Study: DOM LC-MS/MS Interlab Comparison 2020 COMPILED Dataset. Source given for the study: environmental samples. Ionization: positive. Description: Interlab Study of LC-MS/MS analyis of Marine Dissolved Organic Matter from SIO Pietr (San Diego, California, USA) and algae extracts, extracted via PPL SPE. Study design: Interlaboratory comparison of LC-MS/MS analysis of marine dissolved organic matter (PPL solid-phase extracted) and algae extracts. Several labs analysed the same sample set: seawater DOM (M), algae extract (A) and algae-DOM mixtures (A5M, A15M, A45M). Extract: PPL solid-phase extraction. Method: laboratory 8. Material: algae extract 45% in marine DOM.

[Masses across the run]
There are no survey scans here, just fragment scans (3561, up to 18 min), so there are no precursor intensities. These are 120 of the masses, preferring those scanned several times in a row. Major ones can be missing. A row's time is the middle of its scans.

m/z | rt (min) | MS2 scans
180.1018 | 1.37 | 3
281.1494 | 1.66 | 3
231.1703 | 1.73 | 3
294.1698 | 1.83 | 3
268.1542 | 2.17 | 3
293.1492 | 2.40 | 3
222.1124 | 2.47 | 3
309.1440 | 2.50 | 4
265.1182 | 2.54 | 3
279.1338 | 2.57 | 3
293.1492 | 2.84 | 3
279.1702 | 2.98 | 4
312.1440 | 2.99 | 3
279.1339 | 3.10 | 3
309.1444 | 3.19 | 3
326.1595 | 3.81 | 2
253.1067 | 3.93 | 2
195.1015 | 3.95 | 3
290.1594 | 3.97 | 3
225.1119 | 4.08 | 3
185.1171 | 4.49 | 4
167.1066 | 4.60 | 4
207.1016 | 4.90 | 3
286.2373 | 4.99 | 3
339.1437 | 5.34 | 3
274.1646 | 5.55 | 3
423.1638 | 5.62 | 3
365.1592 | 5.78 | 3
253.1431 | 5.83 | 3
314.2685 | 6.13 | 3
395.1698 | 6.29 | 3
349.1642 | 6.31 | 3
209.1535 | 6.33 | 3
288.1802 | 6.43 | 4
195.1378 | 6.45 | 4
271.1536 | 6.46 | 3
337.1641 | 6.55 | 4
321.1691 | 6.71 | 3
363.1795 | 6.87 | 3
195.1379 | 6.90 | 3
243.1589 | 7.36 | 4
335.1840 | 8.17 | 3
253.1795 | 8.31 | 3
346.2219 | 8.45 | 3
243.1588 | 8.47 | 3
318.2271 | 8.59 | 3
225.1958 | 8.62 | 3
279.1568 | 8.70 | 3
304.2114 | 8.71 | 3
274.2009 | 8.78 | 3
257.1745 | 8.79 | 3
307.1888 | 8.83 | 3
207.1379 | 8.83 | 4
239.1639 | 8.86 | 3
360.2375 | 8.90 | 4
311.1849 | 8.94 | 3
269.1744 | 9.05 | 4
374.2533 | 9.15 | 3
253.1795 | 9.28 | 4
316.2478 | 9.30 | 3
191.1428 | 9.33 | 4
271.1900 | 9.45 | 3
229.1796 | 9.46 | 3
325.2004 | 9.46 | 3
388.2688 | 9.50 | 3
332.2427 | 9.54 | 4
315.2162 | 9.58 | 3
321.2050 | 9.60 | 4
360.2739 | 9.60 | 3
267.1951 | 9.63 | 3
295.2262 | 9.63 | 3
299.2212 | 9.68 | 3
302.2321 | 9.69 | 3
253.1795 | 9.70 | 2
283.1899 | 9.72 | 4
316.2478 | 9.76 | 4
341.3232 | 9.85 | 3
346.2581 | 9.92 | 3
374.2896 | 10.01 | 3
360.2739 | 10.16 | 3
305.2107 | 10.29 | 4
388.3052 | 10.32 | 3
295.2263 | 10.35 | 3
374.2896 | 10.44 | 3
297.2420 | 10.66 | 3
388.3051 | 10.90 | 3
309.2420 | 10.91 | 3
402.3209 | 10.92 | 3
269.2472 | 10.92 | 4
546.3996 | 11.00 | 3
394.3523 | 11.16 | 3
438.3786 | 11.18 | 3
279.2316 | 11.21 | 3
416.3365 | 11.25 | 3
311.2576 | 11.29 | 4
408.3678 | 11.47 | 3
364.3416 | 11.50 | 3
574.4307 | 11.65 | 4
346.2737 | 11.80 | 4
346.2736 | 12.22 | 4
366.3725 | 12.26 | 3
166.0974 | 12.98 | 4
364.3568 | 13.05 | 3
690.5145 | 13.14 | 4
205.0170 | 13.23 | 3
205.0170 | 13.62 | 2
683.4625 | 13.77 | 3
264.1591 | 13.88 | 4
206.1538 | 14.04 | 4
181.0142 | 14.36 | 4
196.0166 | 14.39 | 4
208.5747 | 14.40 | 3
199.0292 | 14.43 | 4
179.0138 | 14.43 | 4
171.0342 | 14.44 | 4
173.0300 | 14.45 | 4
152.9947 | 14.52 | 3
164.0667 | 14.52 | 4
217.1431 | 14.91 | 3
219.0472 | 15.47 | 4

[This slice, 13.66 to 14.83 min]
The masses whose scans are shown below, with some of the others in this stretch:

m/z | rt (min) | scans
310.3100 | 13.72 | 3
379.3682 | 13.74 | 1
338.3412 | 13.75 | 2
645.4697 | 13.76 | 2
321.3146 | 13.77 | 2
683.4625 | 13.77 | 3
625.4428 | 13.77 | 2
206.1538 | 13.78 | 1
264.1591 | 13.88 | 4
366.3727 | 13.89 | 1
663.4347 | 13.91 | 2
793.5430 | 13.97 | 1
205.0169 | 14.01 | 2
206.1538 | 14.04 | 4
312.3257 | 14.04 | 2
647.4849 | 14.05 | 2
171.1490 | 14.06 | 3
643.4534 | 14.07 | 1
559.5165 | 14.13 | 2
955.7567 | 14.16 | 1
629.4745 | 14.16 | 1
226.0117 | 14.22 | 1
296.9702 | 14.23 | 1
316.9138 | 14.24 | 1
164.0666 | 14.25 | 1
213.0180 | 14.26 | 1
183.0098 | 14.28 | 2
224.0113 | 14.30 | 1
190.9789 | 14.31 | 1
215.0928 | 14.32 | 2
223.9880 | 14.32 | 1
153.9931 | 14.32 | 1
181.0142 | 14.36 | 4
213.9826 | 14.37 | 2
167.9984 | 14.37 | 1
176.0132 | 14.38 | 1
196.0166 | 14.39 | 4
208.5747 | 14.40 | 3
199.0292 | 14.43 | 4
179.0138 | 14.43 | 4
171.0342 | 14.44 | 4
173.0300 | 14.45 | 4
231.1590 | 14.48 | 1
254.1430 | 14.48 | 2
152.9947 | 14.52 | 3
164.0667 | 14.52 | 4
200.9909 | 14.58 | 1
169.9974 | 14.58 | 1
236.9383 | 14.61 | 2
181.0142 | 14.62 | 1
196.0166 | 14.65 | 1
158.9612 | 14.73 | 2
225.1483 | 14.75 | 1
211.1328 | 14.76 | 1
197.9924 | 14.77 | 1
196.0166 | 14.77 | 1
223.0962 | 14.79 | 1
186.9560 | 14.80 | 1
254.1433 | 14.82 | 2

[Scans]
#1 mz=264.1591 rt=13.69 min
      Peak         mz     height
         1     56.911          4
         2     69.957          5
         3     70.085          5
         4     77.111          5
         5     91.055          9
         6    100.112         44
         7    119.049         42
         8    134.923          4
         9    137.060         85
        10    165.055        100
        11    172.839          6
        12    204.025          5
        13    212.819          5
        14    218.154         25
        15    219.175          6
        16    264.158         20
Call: Likely formula C15H21NO3 ([M+H]+, ion C15H22NO3+). Confidence 0.98. Likely class: Carboxylic acids and derivatives.
Peak formulas, by exact mass: 91.055 = C7H7+; 100.112 = C6H14N+; 119.049 = C8H7O+; 137.060 = C8H9O2+; 165.055 = C9H9O3+ loss of C6H13N; 218.154 = C14H20NO+ loss of CH2O2; 264.158 = C15H22NO3+ (precursor)
Ranked candidates for C15H21NO3 [M+H]+: 2-(cyclohexylamino)-2-(4-hydroxyphenyl)propanoic acid, CC(NC1CCCCC1)(C(=O)O)c1ccc(O)cc1, p=21%; something else, p=79%

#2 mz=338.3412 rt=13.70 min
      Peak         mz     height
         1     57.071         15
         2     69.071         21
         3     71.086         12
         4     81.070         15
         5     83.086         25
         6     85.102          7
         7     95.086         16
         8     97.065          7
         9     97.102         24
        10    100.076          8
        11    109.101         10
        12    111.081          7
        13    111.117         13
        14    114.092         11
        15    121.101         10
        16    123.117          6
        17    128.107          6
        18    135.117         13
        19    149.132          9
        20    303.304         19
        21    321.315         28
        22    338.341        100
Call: Composition C22H44NO+; not identified further. Confidence 1.00. Likely class: Fatty Acyls.
Peak formulas, by exact mass: 57.071 = C4H9+; 69.071 = C5H9+; 71.086 = C5H11+; 81.070 = C6H9+; 83.086 = C6H11+; 85.102 = C6H13+; 95.086 = C7H11+; 97.065 = C6H9O+; 97.102 = C7H13+; 100.076 = C5H10NO+; 109.101 = C8H13+; 111.081 = C7H11O+; 111.117 = C8H15+; 114.092 = C6H12NO+; 121.101 = C9H13+; 123.117 = C9H15+; 128.107 = C7H14NO+; 135.117 = C10H15+; 149.132 = C11H17+; 303.304 = C22H39+ loss of H2O + NH3; 321.315 = C22H41O+ loss of NH3; 338.341 = C22H44NO+ (precursor)

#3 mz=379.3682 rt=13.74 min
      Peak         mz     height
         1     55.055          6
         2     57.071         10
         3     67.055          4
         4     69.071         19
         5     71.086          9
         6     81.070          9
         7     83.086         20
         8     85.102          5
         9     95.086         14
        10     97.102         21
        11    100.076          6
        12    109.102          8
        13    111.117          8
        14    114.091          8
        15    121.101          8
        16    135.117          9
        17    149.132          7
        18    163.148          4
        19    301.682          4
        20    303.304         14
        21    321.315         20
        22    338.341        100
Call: Tentatively the lipid FA 22:1 amide (C22H43NO, [M+CH3CN+H]+). Another ion of the same compound would help confirm this. Confidence 0.53.
Peak formulas, by exact mass: 55.055 = C4H7+; 57.071 = C4H9+; 67.055 = C5H7+; 69.071 = C5H9+; 71.086 = C5H11+; 81.070 = C6H9+; 83.086 = C6H11+; 85.102 = C6H13+; 95.086 = C7H11+; 97.102 = C7H13+; 100.076 = C5H10NO+; 109.102 = C8H13+; 111.117 = C8H15+; 114.091 = C6H12NO+; 121.101 = C9H13+; 135.117 = C10H15+; 149.132 = C11H17+; 163.148 = C12H19+; 321.315 = C22H41O+ loss of C2H6N2; 338.341 = C22H44NO+ loss of C2H3N

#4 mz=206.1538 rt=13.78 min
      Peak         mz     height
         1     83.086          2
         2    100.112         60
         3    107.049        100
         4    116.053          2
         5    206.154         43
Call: Likely formula C13H19NO ([M+H]+, ion C13H20NO+). Confidence 0.98. Likely class: Phenols.
Peak formulas, by exact mass: 100.112 = C6H14N+; 107.049 = C7H7O+ loss of C6H13N; 206.154 = C13H20NO+ (precursor)
Ranked candidates for C13H19NO [M+H]+: 2-[(cyclohexylamino)methyl]phenol, Oc1ccccc1CNC1CCCCC1, p=46%; something else, p=54%

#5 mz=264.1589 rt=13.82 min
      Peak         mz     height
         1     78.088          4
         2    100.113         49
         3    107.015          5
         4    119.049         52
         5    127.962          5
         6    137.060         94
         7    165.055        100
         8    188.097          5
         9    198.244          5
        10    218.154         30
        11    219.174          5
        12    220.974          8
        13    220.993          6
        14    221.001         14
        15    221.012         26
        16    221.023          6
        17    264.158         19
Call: Likely formula C15H21NO3 ([M+H]+, ion C15H22NO3+). Confidence 0.97. Likely class: Carboxylic acids and derivatives.
Peak formulas, by exact mass: 100.113 = C6H14N+; 119.049 = C8H7O+; 137.060 = C8H9O2+; 165.055 = C9H9O3+ loss of C6H13N; 218.154 = C14H20NO+ loss of CH2O2; 264.158 = C15H22NO3+ (precursor)
Ranked candidates for C15H21NO3 [M+H]+: 2-(cyclohexylamino)-2-(4-hydroxyphenyl)propanoic acid, CC(NC1CCCCC1)(C(=O)O)c1ccc(O)cc1, p=21%; something else, p=79%

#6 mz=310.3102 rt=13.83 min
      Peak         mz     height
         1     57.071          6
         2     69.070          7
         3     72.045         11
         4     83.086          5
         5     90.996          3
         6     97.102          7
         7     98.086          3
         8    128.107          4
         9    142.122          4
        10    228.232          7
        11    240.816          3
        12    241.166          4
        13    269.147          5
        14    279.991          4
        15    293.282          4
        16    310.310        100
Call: Composition C20H40NO+; not identified further. Confidence 0.96.
Peak formulas, by exact mass: 57.071 = C4H9+; 69.070 = C5H9+; 72.045 = C3H6NO+; 83.086 = C6H11+; 97.102 = C7H13+; 128.107 = C7H14NO+; 142.122 = C8H16NO+; 228.232 = C14H30NO+ loss of C6H10; 310.310 = C20H40NO+ (precursor)

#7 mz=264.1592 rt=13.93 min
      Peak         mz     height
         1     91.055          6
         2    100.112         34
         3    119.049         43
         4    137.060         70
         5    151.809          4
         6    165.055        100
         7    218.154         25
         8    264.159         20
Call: Likely formula C15H21NO3 ([M+H]+, ion C15H22NO3+). Confidence 0.99. Likely class: Carboxylic acids and derivatives.
Peak formulas, by exact mass: 91.055 = C7H7+; 100.112 = C6H14N+; 119.049 = C8H7O+; 137.060 = C8H9O2+; 165.055 = C9H9O3+ loss of C6H13N; 218.154 = C14H20NO+ loss of CH2O2; 264.159 = C15H22NO3+ (precursor)
Ranked candidates for C15H21NO3 [M+H]+: 2-(cyclohexylamino)-2-(4-hydroxyphenyl)propanoic acid, CC(NC1CCCCC1)(C(=O)O)c1ccc(O)cc1, p=21%; something else, p=79%

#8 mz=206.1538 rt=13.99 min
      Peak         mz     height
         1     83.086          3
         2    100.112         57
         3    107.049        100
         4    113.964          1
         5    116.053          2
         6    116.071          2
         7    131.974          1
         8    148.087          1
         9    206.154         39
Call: Composition C13H20NO+; not identified further. Confidence 1.00. Likely class: Phenols.
Peak formulas, by exact mass: 100.112 = C6H14N+; 107.049 = C7H7O+ loss of C6H13N; 206.154 = C13H20NO+ (precursor)

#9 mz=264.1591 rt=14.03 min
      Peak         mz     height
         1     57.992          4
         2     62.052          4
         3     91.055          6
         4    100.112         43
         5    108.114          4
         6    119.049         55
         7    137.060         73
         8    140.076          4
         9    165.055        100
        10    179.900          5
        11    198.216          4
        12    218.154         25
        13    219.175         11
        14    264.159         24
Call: Likely formula C15H21NO3 ([M+H]+, ion C15H22NO3+). Confidence 0.99. Likely class: Carboxylic acids and derivatives.
Peak formulas, by exact mass: 57.992 = CNO2+; 91.055 = C7H7+; 100.112 = C6H14N+; 119.049 = C8H7O+; 137.060 = C8H9O2+; 165.055 = C9H9O3+ loss of C6H13N; 218.154 = C14H20NO+ loss of CH2O2; 264.159 = C15H22NO3+ (precursor)
Ranked candidates for C15H21NO3 [M+H]+: 2-(cyclohexylamino)-2-(4-hydroxyphenyl)propanoic acid, CC(NC1CCCCC1)(C(=O)O)c1ccc(O)cc1, p=21%; something else, p=79%

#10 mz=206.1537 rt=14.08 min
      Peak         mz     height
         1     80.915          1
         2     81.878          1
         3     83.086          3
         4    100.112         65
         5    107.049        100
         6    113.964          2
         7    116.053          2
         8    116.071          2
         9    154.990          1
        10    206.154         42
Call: Likely formula C13H19NO ([M+H]+, ion C13H20NO+). Confidence 0.98. Likely class: Phenols.
Peak formulas, by exact mass: 100.112 = C6H14N+; 107.049 = C7H7O+ loss of C6H13N; 206.154 = C13H20NO+ (precursor)
Ranked candidates for C13H19NO [M+H]+: 2-[(cyclohexylamino)methyl]phenol, Oc1ccccc1CNC1CCCCC1, p=46%; something else, p=54%

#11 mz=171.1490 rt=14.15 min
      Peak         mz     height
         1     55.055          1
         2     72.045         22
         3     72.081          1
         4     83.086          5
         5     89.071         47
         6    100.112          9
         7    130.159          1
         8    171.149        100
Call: Likely formula C9H18N2O ([M+H]+, ion C9H19N2O+). Confidence 0.92.
Peak formulas, by exact mass: 72.045 = C3H6NO+ loss of C6H13N; 83.086 = C6H11+ loss of C3H8N2O; 89.071 = C3H9N2O+ loss of C6H10; 100.112 = C6H14N+ loss of C3H5NO; 171.149 = C9H19N2O+ (precursor)

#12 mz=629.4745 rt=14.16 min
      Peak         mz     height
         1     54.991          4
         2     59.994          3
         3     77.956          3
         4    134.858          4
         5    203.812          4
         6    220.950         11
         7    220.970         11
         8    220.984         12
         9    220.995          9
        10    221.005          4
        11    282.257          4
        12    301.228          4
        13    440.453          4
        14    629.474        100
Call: Composition C37H66NaO6+; not identified further. Another ion of the same compound would help confirm this.

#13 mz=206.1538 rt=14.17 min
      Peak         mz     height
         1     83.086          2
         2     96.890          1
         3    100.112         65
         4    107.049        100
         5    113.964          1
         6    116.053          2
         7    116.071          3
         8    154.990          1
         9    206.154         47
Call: Likely formula C13H19NO ([M+H]+, ion C13H20NO+). Confidence 0.98. Likely class: Phenols.
Peak formulas, by exact mass: 100.112 = C6H14N+; 107.049 = C7H7O+ loss of C6H13N; 206.154 = C13H20NO+ (precursor)
Ranked candidates for C13H19NO [M+H]+: 2-[(cyclohexylamino)methyl]phenol, Oc1ccccc1CNC1CCCCC1, p=46%; something else, p=54%

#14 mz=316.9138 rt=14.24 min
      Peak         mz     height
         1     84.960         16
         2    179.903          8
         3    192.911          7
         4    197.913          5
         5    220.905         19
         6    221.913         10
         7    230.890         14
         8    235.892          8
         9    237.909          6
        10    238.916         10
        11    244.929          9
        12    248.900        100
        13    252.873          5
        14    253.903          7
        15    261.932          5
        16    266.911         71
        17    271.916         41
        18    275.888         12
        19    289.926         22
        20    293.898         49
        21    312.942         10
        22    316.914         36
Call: Likely inorganic or metal-containing ion. Confidence 0.80.

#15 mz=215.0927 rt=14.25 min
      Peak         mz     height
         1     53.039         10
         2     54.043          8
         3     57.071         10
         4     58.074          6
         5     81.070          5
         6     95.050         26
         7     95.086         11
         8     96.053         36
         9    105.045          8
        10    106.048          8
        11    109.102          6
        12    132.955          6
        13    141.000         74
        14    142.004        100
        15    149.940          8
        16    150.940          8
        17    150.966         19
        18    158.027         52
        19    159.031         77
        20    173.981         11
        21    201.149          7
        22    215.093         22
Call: Precursor loses C4H8 to 159.031, C6H10O5 to 53.039. By mass alone: 109.102 C8H13+, 105.045 C6H5N2+, 95.086 C7H11+, 95.050 C6H7O+, 81.070 C6H9+.

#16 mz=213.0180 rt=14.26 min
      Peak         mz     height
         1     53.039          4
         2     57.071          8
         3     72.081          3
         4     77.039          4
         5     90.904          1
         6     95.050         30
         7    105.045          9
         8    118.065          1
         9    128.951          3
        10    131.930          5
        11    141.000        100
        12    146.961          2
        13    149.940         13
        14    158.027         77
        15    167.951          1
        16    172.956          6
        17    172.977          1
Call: Likely iron adduct ion: FeC6H14O3Na+. Confidence 0.72.

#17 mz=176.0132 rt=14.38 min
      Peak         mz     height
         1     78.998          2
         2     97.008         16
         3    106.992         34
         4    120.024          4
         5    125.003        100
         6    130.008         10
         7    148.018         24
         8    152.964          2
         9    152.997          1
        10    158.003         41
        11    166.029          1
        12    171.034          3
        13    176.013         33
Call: Precursor loses H2O to 158.003, CO to 148.018.

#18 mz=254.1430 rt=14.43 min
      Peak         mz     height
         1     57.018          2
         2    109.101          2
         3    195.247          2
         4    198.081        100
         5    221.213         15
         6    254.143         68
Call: C11H19N5S, seen as [M+H]+; assigned to Irgarol, CSc1nc(NC2CC2)nc(NC(C)(C)C)n1. Confidence 0.91.
Peak formulas, by exact mass: 198.081 = C7H12N5S+ from *Nc1nc(NC2CC2)nc(SC)n1; 254.143 = C11H20N5S+ (precursor)
Ranked candidates for C11H19N5S [M+H]+: Irgarol, CSc1nc(NC2CC2)nc(NC(C)(C)C)n1, p=91%; something else, p=9%

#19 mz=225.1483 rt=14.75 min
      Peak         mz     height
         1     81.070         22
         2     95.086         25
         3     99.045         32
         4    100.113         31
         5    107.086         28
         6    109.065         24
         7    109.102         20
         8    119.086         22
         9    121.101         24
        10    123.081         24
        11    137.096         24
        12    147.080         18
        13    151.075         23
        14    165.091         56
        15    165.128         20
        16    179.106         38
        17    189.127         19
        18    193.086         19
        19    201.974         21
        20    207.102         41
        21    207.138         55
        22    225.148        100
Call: Likely formula C13H20O3 ([M+H]+, ion C13H21O3+). Confidence 0.83.
Peak formulas, by exact mass: 81.070 = C6H9+; 95.086 = C7H11+; 99.045 = C5H7O2+; 107.086 = C8H11+; 109.065 = C7H9O+; 109.102 = C8H13+; 119.086 = C9H11+; 121.101 = C9H13+; 123.081 = C8H11O+; 137.096 = C9H13O+ loss of C4H8O2; 147.080 = C10H11O+; 151.075 = C9H11O2+ loss of C4H10O; 165.091 = C10H13O2+ loss of C3H8O; 165.128 = C11H17O+ loss of C2H4O2; 179.106 = C11H15O2+ loss of C2H6O; 189.127 = C13H17O+ loss of 2 H2O; 207.138 = C13H19O2+ loss of H2O; 225.148 = C13H21O3+ (precursor)

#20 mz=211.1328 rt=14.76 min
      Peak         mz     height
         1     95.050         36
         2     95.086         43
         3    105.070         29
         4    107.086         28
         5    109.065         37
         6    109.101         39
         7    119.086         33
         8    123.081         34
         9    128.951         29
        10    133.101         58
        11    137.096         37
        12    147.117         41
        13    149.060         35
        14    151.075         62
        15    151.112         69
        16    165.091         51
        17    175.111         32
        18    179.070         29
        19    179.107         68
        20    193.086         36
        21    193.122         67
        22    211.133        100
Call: Composition C12H19O3+; not identified further. Confidence 1.00.
Peak formulas, by exact mass: 95.050 = C6H7O+; 95.086 = C7H11+; 105.070 = C8H9+; 107.086 = C8H11+; 109.065 = C7H9O+; 109.101 = C8H13+; 119.086 = C9H11+ loss of C3H8O3; 123.081 = C8H11O+ loss of C4H8O2; 133.101 = C10H13+ loss of C2H6O3; 137.096 = C9H13O+ loss of C3H6O2; 147.117 = C11H15+ loss of CH2O2 + H2O; 149.060 = C9H9O2+; 151.075 = C9H11O2+ loss of C3H8O; 151.112 = C10H15O+ loss of C2H4O2; 165.091 = C10H13O2+ loss of C2H6O; 175.111 = C12H15O+ loss of 2 H2O; 179.107 = C11H15O2+ loss of CH4O; 193.122 = C12H17O2+ loss of H2O; 211.133 = C12H19O3+ (precursor)

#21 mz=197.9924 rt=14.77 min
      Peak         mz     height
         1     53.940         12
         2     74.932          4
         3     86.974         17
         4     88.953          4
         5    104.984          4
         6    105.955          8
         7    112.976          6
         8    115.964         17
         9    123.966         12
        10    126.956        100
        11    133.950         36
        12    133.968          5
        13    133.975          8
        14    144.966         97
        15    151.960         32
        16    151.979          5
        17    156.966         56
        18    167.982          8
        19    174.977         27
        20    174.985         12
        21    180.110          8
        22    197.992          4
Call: Likely inorganic or metal-containing ion. Confidence 0.80.

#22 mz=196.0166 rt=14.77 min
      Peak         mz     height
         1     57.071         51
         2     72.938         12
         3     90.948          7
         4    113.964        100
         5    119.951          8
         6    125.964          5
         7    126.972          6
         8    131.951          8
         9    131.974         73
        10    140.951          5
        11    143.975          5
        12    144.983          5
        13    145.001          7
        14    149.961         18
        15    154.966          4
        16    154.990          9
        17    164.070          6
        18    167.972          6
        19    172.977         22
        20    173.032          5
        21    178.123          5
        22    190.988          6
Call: Likely inorganic or metal-containing ion. Confidence 0.80.

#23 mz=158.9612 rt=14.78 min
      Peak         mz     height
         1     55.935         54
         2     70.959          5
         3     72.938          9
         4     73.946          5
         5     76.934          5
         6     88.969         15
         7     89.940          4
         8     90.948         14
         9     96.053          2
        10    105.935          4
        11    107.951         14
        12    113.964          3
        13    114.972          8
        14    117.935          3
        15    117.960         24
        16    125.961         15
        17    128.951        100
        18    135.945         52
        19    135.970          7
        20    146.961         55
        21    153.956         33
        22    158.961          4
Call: Likely inorganic or metal-containing ion. Confidence 0.80.

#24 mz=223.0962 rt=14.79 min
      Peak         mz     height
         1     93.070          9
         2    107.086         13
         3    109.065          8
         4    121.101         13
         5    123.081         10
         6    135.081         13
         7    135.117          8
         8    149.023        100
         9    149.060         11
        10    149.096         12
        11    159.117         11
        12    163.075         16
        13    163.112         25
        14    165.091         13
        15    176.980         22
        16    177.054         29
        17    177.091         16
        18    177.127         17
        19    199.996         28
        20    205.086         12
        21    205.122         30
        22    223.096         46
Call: [M+H]+ of C12H14O4; a weak lead is Diethyl phthalate, CCOC(=O)c1ccccc1C(=O)OCC or something close to it. Confidence 0.59.
Peak formulas, by exact mass: 93.070 = C7H9+; 107.086 = C8H11+; 109.065 = C7H9O+; 121.101 = C9H13+; 123.081 = C8H11O+; 135.081 = C9H11O+ loss of C3H4O3; 135.117 = C10H15+ loss of C2O4; 149.023 = C8H5O3+ loss of C4H10O; 149.060 = C9H9O2+ loss of C3H6O2; 149.096 = C10H13O+ loss of C2H2O3; 163.075 = C10H11O2+ loss of C2H4O2; 165.091 = C10H13O2+ loss of C2H2O2; 177.054 = C10H9O3+ loss of C2H6O; 177.091 = C11H13O2+ loss of CH2O2; 205.086 = C12H13O3+ loss of H2O; 223.096 = C12H15O4+ (precursor)
Ranked candidates for C12H14O4 [M+H]+: Diethyl phthalate, CCOC(=O)c1ccccc1C(=O)OCC, p=35%; something else, p=65%

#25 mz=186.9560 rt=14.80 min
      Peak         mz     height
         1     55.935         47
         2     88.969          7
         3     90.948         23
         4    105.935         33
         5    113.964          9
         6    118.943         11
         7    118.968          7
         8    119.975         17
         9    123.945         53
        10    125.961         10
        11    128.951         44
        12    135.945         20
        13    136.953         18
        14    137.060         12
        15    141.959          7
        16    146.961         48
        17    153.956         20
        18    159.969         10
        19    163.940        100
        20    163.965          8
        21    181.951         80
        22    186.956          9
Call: Likely inorganic or metal-containing ion. Confidence 0.80.

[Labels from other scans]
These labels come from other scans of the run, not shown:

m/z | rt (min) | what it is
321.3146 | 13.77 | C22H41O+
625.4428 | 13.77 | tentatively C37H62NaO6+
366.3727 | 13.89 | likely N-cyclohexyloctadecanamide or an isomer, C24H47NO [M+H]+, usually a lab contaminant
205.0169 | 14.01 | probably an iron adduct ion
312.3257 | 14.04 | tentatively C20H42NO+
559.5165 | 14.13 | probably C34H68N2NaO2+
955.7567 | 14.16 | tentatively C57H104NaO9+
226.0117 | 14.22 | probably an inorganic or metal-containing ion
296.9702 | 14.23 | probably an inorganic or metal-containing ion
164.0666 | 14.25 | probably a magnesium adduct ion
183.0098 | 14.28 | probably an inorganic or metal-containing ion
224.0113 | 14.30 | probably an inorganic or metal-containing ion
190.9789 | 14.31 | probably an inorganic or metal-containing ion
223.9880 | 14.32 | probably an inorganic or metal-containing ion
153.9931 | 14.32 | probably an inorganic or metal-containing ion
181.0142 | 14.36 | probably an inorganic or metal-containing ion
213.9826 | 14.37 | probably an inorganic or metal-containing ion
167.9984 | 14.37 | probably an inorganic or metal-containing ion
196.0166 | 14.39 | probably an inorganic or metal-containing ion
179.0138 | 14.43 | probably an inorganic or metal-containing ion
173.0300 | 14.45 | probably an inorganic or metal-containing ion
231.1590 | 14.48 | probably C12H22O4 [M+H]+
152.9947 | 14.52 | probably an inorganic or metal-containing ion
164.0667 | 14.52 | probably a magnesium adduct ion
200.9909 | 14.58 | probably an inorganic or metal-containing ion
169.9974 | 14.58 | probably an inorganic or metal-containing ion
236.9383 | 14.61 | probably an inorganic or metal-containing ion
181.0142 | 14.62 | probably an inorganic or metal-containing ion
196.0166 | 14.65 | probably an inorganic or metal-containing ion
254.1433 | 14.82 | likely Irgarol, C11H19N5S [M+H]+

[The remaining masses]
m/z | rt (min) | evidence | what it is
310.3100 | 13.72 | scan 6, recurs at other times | C20H40NO+ (perhaps background, or a peak's tail)
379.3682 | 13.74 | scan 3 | tentatively FA 22:1 amide, C22H43NO [M+CH3CN+H]+, usually a lab contaminant
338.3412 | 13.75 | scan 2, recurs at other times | C22H44NO+ (perhaps background, or a peak's tail)
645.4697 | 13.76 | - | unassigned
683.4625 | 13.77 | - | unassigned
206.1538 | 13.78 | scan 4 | probably C13H19NO [M+H]+
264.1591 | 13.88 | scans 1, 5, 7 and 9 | probably C15H21NO3 [M+H]+
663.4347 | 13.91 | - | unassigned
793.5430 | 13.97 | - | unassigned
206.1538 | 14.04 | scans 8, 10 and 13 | probably C13H19NO [M+H]+
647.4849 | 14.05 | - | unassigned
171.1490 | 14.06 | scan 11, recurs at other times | probably C9H18N2O [M+H]+ (perhaps background, or a peak's tail)
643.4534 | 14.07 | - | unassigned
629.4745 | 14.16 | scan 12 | probably C37H66NaO6+
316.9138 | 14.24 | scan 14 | probably an inorganic or metal-containing ion
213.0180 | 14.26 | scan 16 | probably an iron adduct ion
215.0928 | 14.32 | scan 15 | unassigned
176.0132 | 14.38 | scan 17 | unassigned
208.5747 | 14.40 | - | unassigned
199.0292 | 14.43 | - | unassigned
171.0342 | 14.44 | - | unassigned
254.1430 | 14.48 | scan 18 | Irgarol, C11H19N5S [M+H]+
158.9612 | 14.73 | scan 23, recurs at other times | probably an inorganic or metal-containing ion (perhaps background, or a peak's tail)
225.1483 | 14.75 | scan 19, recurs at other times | probably C13H20O3 [M+H]+ (perhaps background, or a peak's tail)
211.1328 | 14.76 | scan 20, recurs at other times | C12H19O3+ (perhaps background, or a peak's tail)
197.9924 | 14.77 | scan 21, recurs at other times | probably an inorganic or metal-containing ion (perhaps background, or a peak's tail)
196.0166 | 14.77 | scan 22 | probably an inorganic or metal-containing ion
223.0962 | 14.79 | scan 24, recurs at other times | tentatively Diethyl phthalate or an isomer, C12H14O4 [M+H]+, usually a lab contaminant (perhaps background, or a peak's tail)
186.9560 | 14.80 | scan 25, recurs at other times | probably an inorganic or metal-containing ion (perhaps background, or a peak's tail)